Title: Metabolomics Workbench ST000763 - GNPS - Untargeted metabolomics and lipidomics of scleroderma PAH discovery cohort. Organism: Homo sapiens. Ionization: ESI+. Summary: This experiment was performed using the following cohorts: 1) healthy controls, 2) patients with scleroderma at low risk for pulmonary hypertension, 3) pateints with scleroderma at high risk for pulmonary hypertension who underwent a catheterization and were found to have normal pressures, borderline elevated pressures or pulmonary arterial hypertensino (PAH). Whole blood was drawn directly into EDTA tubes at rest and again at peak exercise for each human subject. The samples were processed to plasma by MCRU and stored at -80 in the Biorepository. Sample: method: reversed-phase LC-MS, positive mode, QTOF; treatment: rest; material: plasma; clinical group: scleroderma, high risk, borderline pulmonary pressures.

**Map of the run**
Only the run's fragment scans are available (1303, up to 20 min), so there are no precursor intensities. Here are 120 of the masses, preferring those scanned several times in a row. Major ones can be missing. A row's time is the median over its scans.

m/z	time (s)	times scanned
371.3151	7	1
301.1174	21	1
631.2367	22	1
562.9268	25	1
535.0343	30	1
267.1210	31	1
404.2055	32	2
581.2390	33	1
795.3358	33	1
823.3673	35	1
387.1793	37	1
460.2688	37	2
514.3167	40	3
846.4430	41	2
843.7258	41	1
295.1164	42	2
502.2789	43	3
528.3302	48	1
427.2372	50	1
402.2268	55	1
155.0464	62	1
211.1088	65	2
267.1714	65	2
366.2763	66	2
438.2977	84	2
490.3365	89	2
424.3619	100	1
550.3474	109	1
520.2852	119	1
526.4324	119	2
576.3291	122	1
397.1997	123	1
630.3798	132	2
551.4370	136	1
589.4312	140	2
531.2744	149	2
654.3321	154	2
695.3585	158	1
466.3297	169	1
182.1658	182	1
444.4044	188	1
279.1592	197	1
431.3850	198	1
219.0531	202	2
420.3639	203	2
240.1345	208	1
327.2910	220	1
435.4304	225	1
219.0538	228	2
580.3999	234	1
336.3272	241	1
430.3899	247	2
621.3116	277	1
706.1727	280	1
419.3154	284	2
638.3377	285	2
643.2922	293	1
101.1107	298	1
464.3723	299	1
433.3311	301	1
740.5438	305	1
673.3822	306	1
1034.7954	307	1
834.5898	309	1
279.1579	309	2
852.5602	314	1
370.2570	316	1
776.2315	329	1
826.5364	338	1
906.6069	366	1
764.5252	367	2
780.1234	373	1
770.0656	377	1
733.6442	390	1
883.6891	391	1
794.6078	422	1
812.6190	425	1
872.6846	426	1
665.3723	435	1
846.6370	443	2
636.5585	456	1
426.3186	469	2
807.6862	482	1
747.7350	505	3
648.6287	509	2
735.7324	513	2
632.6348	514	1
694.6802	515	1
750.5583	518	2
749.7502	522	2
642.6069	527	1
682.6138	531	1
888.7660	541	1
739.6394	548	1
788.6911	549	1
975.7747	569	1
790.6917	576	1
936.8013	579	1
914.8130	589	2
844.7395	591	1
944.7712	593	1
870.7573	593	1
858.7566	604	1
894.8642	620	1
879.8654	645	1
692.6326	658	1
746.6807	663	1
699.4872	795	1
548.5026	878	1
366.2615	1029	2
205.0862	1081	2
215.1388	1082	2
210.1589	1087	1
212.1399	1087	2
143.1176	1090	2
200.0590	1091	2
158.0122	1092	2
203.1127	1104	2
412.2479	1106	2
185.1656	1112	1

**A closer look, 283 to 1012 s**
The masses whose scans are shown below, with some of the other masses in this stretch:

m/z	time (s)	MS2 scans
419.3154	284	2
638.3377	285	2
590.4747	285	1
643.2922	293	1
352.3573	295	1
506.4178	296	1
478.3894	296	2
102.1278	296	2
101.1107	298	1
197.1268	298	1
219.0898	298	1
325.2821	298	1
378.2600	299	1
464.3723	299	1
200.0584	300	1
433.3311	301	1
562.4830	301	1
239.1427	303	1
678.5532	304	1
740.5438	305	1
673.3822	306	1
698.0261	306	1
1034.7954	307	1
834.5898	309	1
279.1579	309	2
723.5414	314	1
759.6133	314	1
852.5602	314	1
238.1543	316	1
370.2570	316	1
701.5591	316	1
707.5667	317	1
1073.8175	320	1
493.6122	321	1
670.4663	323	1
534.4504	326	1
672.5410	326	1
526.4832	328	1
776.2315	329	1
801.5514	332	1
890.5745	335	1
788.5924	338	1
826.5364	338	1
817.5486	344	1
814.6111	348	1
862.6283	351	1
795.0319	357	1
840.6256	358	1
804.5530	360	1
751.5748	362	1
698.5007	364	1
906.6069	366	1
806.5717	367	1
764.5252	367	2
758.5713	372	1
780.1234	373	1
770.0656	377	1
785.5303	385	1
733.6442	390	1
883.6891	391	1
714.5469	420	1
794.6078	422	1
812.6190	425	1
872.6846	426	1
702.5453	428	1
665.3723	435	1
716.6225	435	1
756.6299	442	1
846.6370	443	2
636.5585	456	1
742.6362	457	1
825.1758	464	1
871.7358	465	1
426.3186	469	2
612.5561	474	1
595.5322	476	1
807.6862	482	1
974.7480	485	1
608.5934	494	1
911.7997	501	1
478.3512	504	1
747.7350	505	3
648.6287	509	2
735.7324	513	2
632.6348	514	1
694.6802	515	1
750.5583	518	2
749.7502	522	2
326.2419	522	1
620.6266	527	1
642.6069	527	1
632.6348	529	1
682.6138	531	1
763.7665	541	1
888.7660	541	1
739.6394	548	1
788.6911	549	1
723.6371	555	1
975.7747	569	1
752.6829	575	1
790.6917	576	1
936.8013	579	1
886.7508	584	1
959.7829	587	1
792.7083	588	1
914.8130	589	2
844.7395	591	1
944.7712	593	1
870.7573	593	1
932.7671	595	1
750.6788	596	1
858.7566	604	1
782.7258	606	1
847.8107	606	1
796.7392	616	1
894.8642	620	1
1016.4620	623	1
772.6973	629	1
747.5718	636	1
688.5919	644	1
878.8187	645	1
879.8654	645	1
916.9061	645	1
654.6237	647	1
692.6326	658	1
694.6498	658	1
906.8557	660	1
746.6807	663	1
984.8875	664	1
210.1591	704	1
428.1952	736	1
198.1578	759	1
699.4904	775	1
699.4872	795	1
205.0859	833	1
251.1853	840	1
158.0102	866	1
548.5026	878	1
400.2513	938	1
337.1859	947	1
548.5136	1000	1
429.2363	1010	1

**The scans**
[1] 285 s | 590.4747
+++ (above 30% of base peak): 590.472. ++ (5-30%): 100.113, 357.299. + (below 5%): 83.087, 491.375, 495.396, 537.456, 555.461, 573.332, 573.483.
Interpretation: Small ions: 100.113 C6H14N+. Formula candidates: C36H64NO5+ 0.26. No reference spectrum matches.

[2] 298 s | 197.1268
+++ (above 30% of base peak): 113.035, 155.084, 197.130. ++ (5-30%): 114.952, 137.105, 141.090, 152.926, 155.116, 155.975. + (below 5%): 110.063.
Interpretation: Precursor loses C2H2O to 155.116, C2H4O2 to 137.105. Small ions: 113.035 C4H5N2O2+. Formula: undetermined. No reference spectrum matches.

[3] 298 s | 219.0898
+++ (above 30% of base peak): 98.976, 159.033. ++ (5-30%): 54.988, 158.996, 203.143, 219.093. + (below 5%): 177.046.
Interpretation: Likely metal adduct ion. (p = 0.71)

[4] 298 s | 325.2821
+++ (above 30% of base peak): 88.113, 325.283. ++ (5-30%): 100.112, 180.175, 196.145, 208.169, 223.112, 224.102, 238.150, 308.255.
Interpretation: Precursor loses NH3 to 308.255. Small ions: 100.112 C6H14N+, 88.113 C5H14N+. Formula: undetermined. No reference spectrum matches.

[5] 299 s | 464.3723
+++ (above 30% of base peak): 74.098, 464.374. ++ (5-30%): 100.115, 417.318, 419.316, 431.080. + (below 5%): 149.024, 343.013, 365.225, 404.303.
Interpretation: Ion formula probably C28H50NO4+. This scan alone may not settle the call.

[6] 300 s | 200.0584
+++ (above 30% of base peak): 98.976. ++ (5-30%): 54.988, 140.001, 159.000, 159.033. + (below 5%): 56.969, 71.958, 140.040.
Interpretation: Reads as calcium adduct ion (CaC7H14NO3+). (p = 0.58)

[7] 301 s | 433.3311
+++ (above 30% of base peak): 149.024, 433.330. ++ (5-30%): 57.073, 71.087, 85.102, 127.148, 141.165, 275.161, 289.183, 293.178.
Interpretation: C27H45O4+; most likely C27H44O4 as [M+H]+. No structure assigned. This scan alone may not settle the call. (p = 0.78).
Chance of each structure for C27H44O4 [M+H]+:
CC(CCCOC(=O)c1ccccc1C(=O)OCCC(C)CC(C)(C)C)CC(C)(C)C (in silico) 0.07
CCCOC(=O)CCC(C)C1CCC2C3CCC4CC(=O)CCC4(C)C3CC(O)C12C 0.04
CC(C)CCCCCCCOC(=O)c1ccccc1C(=O)OCCCCCCC(C)C 0.03
none of these 0.86
Peak assignments:
85.102: C6H13+
127.148: C9H19+
141.165: C10H21+
149.024: C8H5O3+
433.330: C27H45O4+ (precursor)

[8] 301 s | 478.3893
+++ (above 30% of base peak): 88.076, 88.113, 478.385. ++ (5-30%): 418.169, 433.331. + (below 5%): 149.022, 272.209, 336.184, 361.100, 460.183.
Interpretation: Formula candidates: C29H52NO4+ 0.64. Under C29H52NO4+: fragments: 433.331 C27H45O4+, 88.113 C5H14N+, 88.076 C4H10NO+. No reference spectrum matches.

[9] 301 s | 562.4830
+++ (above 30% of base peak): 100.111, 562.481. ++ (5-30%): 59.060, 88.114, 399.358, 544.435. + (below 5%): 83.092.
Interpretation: Small ions: 100.111 C6H14N+, 59.060 C2H7N2+. Formula: undetermined. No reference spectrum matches.

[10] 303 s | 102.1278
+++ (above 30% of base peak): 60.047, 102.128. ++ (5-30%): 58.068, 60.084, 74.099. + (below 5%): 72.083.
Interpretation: Ion formula probably C6H16N+.

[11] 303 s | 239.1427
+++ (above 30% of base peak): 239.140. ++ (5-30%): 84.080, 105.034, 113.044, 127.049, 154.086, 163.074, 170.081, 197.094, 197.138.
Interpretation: Formula: undetermined. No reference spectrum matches.

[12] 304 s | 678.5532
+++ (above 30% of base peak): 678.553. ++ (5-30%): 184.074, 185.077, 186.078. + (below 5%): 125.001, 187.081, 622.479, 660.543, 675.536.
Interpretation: Formula candidates: C36H77N3O6P+ 0.37. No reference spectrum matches.

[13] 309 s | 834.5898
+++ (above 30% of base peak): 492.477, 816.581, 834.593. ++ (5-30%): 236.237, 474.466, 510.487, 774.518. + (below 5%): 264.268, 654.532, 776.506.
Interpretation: Tentatively the lipid Hex2Cer 32:1;O2 (C44H83NO13, [M+H]+). (p = 0.57).
Peak assignments:
236.237: C16H30N+
264.268: C18H34N+
474.466: C32H60NO+
492.477: C32H62NO2+
510.487: C32H64NO3+
654.532: C38H72NO7+ (loss of C6H12O6)
816.581: C44H82NO12+ (loss of H2O)
834.593: C44H84NO13+ (precursor)

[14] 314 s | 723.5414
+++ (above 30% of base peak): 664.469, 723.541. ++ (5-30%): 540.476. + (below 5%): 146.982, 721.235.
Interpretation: Tentatively the lipid SM 34:2;O2 (C39H77N2O6P, [M+Na]+). (p = 0.55).
Peak assignments:
664.469: C36H68NNaO6P+ (loss of C3H9N)
723.541: C39H77N2NaO6P+ (precursor)

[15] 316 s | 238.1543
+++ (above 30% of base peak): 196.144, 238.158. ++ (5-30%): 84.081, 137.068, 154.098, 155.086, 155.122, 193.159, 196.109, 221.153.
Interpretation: Precursor loses C2H2O to 196.144. Formula candidates: C12H20N3O2+ 0.82. The first would be C12H19N3O2 as [M+H]+. Under C12H20N3O2+: fragment formulas: 196.144 C10H18N3O+, 196.109 C9H14N3O2+, 154.098 C7H12N3O+, 84.081 C5H10N+. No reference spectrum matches.

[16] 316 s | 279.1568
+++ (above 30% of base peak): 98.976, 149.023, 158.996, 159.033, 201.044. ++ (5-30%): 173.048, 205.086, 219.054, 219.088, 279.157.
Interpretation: Reads as calcium adduct ion (CaC10H27N2O4+). (p = 0.73)

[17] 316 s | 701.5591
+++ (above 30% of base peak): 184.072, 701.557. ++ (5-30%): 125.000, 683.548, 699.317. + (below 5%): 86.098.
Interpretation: Elutes with scan 14, and together they fit one molecule, C39H77N2O6P, as [M+Na]+ there and [M+H]+ here. sphingomyelin; SM 34:2;O2; C39H77N2O6P; [M+H]+.
Peak assignments:
125.000: C2H6O4P+
184.072: C5H15NO4P+
683.548: C39H76N2O5P+ (loss of H2O)
701.557: C39H78N2O6P+ (precursor)

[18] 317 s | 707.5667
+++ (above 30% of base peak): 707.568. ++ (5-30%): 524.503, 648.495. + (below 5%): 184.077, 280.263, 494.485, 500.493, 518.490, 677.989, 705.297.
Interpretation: Precursor loses C3H9N to 648.495. Formula candidates: C38H80N2O7P+ 0.19. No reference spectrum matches.

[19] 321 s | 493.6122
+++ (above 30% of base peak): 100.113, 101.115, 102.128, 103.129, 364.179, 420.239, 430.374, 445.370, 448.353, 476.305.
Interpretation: Small ions: 102.128 C6H16N+, 100.113 C6H14N+. Formula: undetermined. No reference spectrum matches.

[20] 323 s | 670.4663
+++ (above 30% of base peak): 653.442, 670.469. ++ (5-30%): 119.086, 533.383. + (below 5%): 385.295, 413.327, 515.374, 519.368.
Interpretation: C40H64NO7+; most likely C40H60O7 as [M+NH4]+. No structure assigned. (p = 0.79).
Peak assignments:
119.086: C9H11+
413.327: C24H45O5+
533.383: C32H53O6+ (loss of C8H11NO)
653.442: C40H61O7+ (loss of NH3)
670.469: C40H64NO7+ (precursor)

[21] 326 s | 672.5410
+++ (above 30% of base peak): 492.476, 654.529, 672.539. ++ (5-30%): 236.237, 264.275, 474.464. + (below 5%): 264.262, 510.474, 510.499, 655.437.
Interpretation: Likely the lipid HexCer 32:1;O2 (C38H73NO8, [M+H]+). (p = 0.76).
Peak assignments:
236.237: C16H30N+
474.464: C32H60NO+ (loss of C6H14O7)
492.476: C32H62NO2+ (loss of C6H12O6)
654.529: C38H72NO7+ (loss of H2O)
672.539: C38H74NO8+ (precursor)

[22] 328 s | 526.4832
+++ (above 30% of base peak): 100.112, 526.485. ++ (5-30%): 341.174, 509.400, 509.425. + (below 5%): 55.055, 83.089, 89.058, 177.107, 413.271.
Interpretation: Small ions: 100.112 C6H14N+. Formula candidates: C32H64NO4+ 0.29. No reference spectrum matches.

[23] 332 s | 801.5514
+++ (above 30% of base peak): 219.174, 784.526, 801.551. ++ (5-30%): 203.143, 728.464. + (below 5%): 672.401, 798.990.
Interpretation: Tentatively Irganox 3114, CC(C)(C)c1cc(Cn2c(=O)n(Cc3cc(C(C)(C)C)c(O)c(C(C)(C)C)c3)c(=O)n(Cc3cc(C(C)(C)C)c(O)c(C(C)(C)C)c3)c2=O)cc(C(C)(C)C)c1O (C48H69N3O6, [M+NH4]+). (p = 0.66). Class: Benzene and substituted derivatives.
Chance of each structure for C48H69N3O6 [M+NH4]+:
Irganox 3114, CC(C)(C)c1cc(Cn2c(=O)n(Cc3cc(C(C)(C)C)c(O)c(C(C)(C)C)c3)c(=O)n(Cc3cc(C(C)(C)C)c(O)c(C(C)(C)C)c3)c2=O)cc(C(C)(C)C)c1O 0.66
none of these 0.34
Peak assignments:
203.143: C14H19O+
219.174: C15H23O+
728.464: C44H62N3O6+ (loss of C4H11N)
784.526: C48H70N3O6+ (loss of NH3)
801.551: C48H73N4O6+ (precursor)

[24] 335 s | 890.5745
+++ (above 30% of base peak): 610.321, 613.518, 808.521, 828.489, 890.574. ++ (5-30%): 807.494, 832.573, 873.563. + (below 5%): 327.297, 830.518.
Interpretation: Composition C46H85NO13P+; not identified further.

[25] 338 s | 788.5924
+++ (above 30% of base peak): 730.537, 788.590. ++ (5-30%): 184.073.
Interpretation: Ion formula probably C42H83N3O8P+. (p = 0.58).
Chance of each structure for C42H82N3O8P [M+H]+:
CCCCCCCCCCCCCCCC(=O)OCC(COP(=O)([O-])OCC[N+](C)(C)C)OC(=O)CCCCCCCCCCCCC1(CCCC)N=N1 0.14
CCCCCCCCCCCCCCCCCC(=O)OCC(COP(=O)([O-])OCC[N+](C)(C)C)OC(=O)CCCCCCCCCCC1(CCCC)N=N1 0.05
CCCCCCCCCCCCCCCCCC(=O)OCC(COP(=O)([O-])OCC[N+](C)(C)C)OC(=O)CCCCC1(CCCCCCCCCC)N=N1 0.03
none of these 0.78
Peak assignments:
730.537: C40H77NO8P+ (loss of C2H6N2)
788.590: C42H83N3O8P+ (precursor)

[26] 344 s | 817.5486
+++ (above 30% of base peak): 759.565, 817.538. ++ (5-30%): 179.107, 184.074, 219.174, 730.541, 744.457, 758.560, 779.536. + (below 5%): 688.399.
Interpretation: Composition C48H73N4O7+; not identified further. (p = 0.92). Class: Benzene and substituted derivatives. This scan alone may not settle the call.
Chance of each structure for C48H69N3O7 [M+NH4]+:
CC(C)(C)c1cc(Cn2c(=O)n(Cc3cc(C(C)(C)C)c(O)c(C(C)(C)C)c3)c(=O)n(Cc3cc(C(C)(C)C)c(O)c(C(C)(C)CO)c3)c2=O)cc(C(C)(C)C)c1O (in silico) 0.07
CC(C)(C)c1cc(Cn2c(=O)n(Cc3cc(C(C)(C)C)c(O)c(C(C)(C)C)c3)c(=O)n(Cc3cc(C(C)(C)C)c(O)c(C(C)(C)C)c3O)c2=O)cc(C(C)(C)C)c1O (in silico) 0.05
none of these 0.88
Peak assignments:
179.107: C11H15O2+
219.174: C15H23O+
688.399: C40H54N3O7+ (loss of C8H19N)
744.457: C44H62N3O7+ (loss of C4H11N)
779.536: C45H71N4O7+ (loss of C3H2)
817.538: C48H73N4O7+ (precursor)

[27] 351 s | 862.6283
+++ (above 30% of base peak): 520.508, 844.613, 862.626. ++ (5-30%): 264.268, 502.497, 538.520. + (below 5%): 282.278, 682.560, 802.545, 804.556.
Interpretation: Tentatively the lipid Hex2Cer 34:1;O2 (C46H87NO13, [M+H]+). (p = 0.67).
Peak assignments:
264.268: C18H34N+
502.497: C34H64NO+
520.508: C34H66NO2+
538.520: C34H68NO3+
682.560: C40H76NO7+ (loss of C6H12O6)
844.613: C46H86NO12+ (loss of H2O)
862.626: C46H88NO13+ (precursor)

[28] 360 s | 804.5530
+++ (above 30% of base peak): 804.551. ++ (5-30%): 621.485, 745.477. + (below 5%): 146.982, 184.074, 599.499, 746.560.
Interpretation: C44H80NNaO8P+; most likely C44H80NO8P as [M+Na]+. No structure assigned. (p = 0.74). Class: Glycerophospholipids.
Peak assignments:
146.982: C2H5NaO4P+
745.477: C41H71NaO8P+ (loss of C3H9N)
804.551: C44H80NNaO8P+ (precursor)

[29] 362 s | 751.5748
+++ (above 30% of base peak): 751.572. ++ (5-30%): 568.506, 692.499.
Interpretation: Lipid SM 36:2;O2 (C41H81N2O6P, [M+Na]+); chains and positions are not fixed. (p = 0.96).
Peak assignments:
692.499: C38H72NNaO6P+ (loss of C3H9N)
751.572: C41H81N2NaO6P+ (precursor)

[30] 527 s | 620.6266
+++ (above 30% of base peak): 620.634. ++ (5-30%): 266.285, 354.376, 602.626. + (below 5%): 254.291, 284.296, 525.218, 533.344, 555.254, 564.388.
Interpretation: Ion formula probably C41H80NO2+. What was isolated is the M+2 isotope of that ion.

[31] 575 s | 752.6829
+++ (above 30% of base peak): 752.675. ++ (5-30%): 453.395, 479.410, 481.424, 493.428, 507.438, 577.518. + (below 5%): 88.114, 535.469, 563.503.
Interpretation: C46H90NO6+; most likely C46H86O6 as [M+NH4]+. No structure assigned. (p = 0.99). Class: Glycerolipids.
Peak assignments:
453.395: C28H53O4+
479.410: C30H55O4+
481.424: C30H57O4+
493.428: C31H57O4+
507.438: C32H59O4+
535.469: C34H63O4+
563.503: C36H67O4+ (loss of C10H23NO2)
577.518: C37H69O4+ (loss of C9H21NO2)
752.675: C46H90NO6+ (precursor)

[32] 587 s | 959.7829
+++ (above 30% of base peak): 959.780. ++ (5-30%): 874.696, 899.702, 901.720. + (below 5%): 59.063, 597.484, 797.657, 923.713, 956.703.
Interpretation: Composition C61H103N2O6+; not identified further. This ion alone may not settle the call. (p = 0.94).
Peak assignments:
597.484: C34H65N2O6+
874.696: C56H92NO6+ (loss of C5H11N)
899.702: C58H93NO6+•
901.720: C58H95NO6+•
959.780: C61H103N2O6+ (precursor)

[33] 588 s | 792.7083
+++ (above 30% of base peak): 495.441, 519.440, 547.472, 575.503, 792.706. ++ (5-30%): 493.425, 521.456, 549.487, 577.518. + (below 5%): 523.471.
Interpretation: triacylglycerol; TG 46:2; C49H90O6; [M+NH4]+.
Peak assignments:
493.425: C31H57O4+
495.441: C31H59O4+
519.440: C33H59O4+
521.456: C33H61O4+
523.471: C33H63O4+
547.472: C35H63O4+
549.487: C35H65O4+
575.503: C37H67O4+
577.518: C37H69O4+
792.706: C49H94NO6+ (precursor)

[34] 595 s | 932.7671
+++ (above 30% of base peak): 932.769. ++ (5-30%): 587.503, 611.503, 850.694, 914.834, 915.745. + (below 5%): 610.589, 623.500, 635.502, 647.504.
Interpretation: Composition C60H102NO6+; not identified further. (p = 0.91). Class: Glycerolipids.
Peak assignments:
587.503: C38H67O4+
611.503: C40H67O4+
623.500: C41H67O4+
635.502: C42H67O4+
647.504: C43H67O4+
850.694: C54H92NO6+ (loss of C6H10)
915.745: C60H99O6+ (loss of NH3)
932.769: C60H102NO6+ (precursor)

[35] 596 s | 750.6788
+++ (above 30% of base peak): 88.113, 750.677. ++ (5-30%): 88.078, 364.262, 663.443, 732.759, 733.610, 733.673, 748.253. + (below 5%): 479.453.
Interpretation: Small ions: 88.113 C5H14N+. Formula candidates: C50H88NO3+ 0.32. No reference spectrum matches.

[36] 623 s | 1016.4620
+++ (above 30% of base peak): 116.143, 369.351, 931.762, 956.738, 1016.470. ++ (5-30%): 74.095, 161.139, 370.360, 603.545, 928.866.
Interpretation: Small ions: 161.139 C6H17N4O+, 116.143 C7H18N+. Formula: undetermined. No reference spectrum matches.

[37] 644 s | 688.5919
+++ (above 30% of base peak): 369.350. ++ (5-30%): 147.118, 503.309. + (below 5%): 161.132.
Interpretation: Small ions: 147.118 C11H15+. Formula candidates: C43H78NO5+ 0.16. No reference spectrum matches.

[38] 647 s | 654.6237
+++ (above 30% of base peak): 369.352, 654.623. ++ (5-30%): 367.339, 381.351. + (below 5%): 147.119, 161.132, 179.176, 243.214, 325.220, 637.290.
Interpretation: The ion is best explained as C44H80NO2+.
Peak assignments:
367.339: C27H43+
369.352: C27H45+
381.351: C28H45+
654.623: C44H80NO2+ (precursor)

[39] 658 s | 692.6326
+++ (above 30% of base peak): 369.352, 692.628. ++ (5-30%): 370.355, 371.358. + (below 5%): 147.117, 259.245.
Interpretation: [M+NH4]+ of CE 20:3, C47H78O2 (rule-based lipid annotation). The chain is known only by its carbons and double bonds.
Peak assignments:
369.352: C27H45+
692.628: C47H82NO2+ (precursor)

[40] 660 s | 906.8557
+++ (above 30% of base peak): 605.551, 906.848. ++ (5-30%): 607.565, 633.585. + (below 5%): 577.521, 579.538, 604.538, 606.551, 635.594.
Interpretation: C57H112NO6+; most likely C57H108O6 as [M+NH4]+. No structure assigned. (p = 1.00). Class: Glycerolipids.
Peak assignments:
577.521: C37H69O4+
579.538: C37H71O4+
605.551: C39H73O4+
607.565: C39H75O4+
633.585: C41H77O4+
906.848: C57H112NO6+ (precursor)

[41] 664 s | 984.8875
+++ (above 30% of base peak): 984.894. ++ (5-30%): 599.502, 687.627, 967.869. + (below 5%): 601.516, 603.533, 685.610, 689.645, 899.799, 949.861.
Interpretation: C63H118NO6+; most likely C63H114O6 as [M+NH4]+. No structure assigned. (p = 1.00). Class: Glycerolipids.
Peak assignments:
599.502: C39H67O4+
601.516: C39H69O4+
685.610: C45H81O4+
687.627: C45H83O4+
689.645: C45H85O4+
967.869: C63H115O6+ (loss of NH3)
984.894: C63H118NO6+ (precursor)

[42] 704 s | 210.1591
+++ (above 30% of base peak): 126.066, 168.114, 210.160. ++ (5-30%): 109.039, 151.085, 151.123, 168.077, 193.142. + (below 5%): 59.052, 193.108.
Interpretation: Ion formula probably C11H20N3O+. The call may need more than this one scan. (p = 0.68).
Peak assignments:
109.039: C5H5N2O+ (loss of C6H15N)
126.066: C5H8N3O+ (loss of C6H12)
151.123: C9H15N2+ (loss of C2H5NO)
168.114: C8H14N3O+ (loss of C3H6)
210.160: C11H20N3O+ (precursor)

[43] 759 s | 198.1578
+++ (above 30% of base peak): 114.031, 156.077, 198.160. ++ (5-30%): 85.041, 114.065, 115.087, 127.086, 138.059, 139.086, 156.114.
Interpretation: Small ions: 114.065 C4H8N3O+. Formula: undetermined. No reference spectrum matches.

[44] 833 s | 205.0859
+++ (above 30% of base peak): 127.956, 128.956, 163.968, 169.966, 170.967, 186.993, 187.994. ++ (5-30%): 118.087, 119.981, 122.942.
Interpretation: Formula: undetermined. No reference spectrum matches.

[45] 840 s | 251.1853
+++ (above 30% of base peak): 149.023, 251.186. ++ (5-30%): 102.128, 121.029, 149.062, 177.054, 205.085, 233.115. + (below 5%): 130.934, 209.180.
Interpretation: Ion formula probably C12H27O5+. The call may need more than this one scan.

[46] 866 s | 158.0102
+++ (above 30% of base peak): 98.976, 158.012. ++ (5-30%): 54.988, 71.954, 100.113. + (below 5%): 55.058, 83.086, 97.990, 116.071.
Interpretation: Likely inorganic or metal-containing ion. (p = 0.80)

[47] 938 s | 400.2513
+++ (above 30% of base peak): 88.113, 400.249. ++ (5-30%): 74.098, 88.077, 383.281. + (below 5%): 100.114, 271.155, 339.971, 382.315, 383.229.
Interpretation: Small ions: 88.113 C5H14N+, 88.077 C4H10NO+. Formula candidates: C24H34NO4+ 0.11. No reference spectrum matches.

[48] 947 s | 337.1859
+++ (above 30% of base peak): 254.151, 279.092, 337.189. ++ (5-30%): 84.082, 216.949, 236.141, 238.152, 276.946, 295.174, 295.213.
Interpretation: Precursor loses C2H2O to 295.174. Small ions: 84.082 C5H10N+. Formula: undetermined. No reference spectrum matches.

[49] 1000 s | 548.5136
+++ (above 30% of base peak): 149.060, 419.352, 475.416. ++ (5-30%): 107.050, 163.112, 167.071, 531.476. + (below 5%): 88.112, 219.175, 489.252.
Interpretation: Small ions: 163.112 C11H15O+, 107.050 C7H7O+. Formula: undetermined. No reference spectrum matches.

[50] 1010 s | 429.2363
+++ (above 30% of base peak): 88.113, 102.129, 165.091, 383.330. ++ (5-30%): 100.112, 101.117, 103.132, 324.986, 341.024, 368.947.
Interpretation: Small ions: 100.112 C6H14N+, 88.113 C5H14N+. Formula: undetermined. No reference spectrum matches.

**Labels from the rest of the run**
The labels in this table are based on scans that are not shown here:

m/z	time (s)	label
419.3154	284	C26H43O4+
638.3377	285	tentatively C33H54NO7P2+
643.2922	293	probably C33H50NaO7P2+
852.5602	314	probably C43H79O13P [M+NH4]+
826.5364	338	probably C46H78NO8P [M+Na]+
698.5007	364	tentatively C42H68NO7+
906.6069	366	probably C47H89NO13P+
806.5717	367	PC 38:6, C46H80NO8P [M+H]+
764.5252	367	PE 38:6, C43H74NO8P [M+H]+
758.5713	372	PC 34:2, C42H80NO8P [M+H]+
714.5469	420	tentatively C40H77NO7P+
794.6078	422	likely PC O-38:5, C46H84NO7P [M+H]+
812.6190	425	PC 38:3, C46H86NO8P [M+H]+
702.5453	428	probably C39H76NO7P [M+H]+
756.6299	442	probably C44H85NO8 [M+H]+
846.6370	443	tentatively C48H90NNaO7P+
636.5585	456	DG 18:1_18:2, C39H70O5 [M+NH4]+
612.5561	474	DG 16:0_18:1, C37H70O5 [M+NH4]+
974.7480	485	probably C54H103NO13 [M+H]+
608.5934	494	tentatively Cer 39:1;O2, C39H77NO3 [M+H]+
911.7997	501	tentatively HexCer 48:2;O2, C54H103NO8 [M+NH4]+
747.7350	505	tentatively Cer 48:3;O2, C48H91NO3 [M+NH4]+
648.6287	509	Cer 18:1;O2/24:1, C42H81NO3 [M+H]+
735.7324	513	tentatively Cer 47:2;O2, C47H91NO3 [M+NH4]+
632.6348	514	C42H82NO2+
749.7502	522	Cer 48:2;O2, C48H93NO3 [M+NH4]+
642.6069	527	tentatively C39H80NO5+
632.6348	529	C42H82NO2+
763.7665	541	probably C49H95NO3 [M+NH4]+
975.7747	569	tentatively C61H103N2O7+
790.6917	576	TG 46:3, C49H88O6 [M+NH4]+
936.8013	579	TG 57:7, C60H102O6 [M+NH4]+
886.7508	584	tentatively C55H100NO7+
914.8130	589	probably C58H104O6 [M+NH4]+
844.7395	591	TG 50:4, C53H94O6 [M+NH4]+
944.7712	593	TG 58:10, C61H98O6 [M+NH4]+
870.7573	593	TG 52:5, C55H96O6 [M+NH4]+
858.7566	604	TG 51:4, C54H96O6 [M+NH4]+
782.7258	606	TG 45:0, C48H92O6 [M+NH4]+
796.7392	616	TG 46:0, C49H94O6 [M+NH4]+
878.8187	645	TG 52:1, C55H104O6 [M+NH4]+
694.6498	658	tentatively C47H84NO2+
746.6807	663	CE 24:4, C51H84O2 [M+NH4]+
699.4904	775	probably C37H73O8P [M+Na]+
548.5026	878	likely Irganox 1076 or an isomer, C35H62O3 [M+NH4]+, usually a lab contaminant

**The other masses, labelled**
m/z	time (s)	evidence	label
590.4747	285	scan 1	no label
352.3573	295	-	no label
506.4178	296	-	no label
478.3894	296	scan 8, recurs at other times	no label (perhaps background, or a peak's tail)
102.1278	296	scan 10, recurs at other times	tentatively C6H16N+ (perhaps background, or a peak's tail)
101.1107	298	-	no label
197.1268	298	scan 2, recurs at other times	no label (perhaps background, or a peak's tail)
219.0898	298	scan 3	probably a metal adduct ion
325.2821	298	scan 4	no label
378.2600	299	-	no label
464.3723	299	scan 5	tentatively C28H50NO4+
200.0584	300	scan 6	probably a calcium adduct ion
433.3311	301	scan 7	probably C27H44O4 [M+H]+
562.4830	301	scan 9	no label
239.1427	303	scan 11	no label
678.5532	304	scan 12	no label
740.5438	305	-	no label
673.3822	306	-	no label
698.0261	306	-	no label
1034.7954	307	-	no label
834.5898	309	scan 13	tentatively Hex2Cer 32:1;O2, C44H83NO13 [M+H]+
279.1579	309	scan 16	probably a calcium adduct ion
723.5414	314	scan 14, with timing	probably [M+Na]+ of the molecule that gives 701.5591 (SM 34:2;O2)
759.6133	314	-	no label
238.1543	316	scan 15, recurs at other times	no label (perhaps background, or a peak's tail)
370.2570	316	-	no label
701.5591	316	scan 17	SM 34:2;O2, C39H77N2O6P [M+H]+
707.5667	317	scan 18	no label
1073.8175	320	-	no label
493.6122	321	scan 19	no label
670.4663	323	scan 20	probably C40H60O7 [M+NH4]+
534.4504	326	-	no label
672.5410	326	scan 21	likely HexCer 32:1;O2, C38H73NO8 [M+H]+
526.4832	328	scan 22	no label
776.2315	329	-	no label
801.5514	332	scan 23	tentatively Irganox 3114, C48H69N3O6 [M+NH4]+, usually a lab contaminant
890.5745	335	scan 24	probably C46H85NO13P+
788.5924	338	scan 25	tentatively C42H83N3O8P+
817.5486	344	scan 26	probably C48H73N4O7+
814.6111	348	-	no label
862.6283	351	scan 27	tentatively Hex2Cer 34:1;O2, C46H87NO13 [M+H]+
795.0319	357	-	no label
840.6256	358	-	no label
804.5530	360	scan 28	probably C44H80NO8P [M+Na]+
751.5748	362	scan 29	SM 36:2;O2, C41H81N2O6P [M+Na]+
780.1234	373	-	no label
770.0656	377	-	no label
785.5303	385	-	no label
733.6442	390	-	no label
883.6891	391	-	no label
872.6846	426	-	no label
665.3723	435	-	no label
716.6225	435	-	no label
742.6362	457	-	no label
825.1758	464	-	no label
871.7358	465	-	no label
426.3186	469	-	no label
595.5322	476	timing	probably [M+H]+ of the molecule that gives 612.5561 (DG 16:0_18:1)
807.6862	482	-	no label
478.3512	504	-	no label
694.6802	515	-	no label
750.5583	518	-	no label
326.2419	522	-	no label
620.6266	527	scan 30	perhaps an isotope peak of C41H80NO2+
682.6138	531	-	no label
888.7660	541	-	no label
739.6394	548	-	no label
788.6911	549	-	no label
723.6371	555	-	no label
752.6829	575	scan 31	probably C46H86O6 [M+NH4]+
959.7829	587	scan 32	probably C61H103N2O6+
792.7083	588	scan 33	TG 46:2, C49H90O6 [M+NH4]+
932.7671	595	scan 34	C60H102NO6+
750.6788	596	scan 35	no label
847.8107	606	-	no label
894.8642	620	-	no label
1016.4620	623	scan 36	no label
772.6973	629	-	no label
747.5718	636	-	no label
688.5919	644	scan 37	no label
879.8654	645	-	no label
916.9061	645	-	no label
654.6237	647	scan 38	C44H80NO2+
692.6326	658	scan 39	CE 20:3, C47H78O2 [M+NH4]+
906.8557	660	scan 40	probably C57H108O6 [M+NH4]+
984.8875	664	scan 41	probably C63H114O6 [M+NH4]+
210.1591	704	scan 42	tentatively C11H20N3O+
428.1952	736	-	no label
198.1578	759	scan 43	no label
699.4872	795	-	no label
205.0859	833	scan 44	no label
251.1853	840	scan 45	tentatively C12H27O5+
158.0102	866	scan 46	probably an inorganic or metal-containing ion
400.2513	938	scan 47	no label
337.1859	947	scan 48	no label
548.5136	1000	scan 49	no label
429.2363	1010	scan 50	no label

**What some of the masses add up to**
- At 316 s, 2 masses probably come from one molecule, SM 34:2;O2 (C39H77N2O6P): 701.5591 [M+H]+ and 723.5414 [M+Na]+.
- At 474 s, 2 masses probably come from one molecule, DG 16:0_18:1 (C37H70O5): 612.5561 [M+NH4]+ and 595.5322 [M+H]+.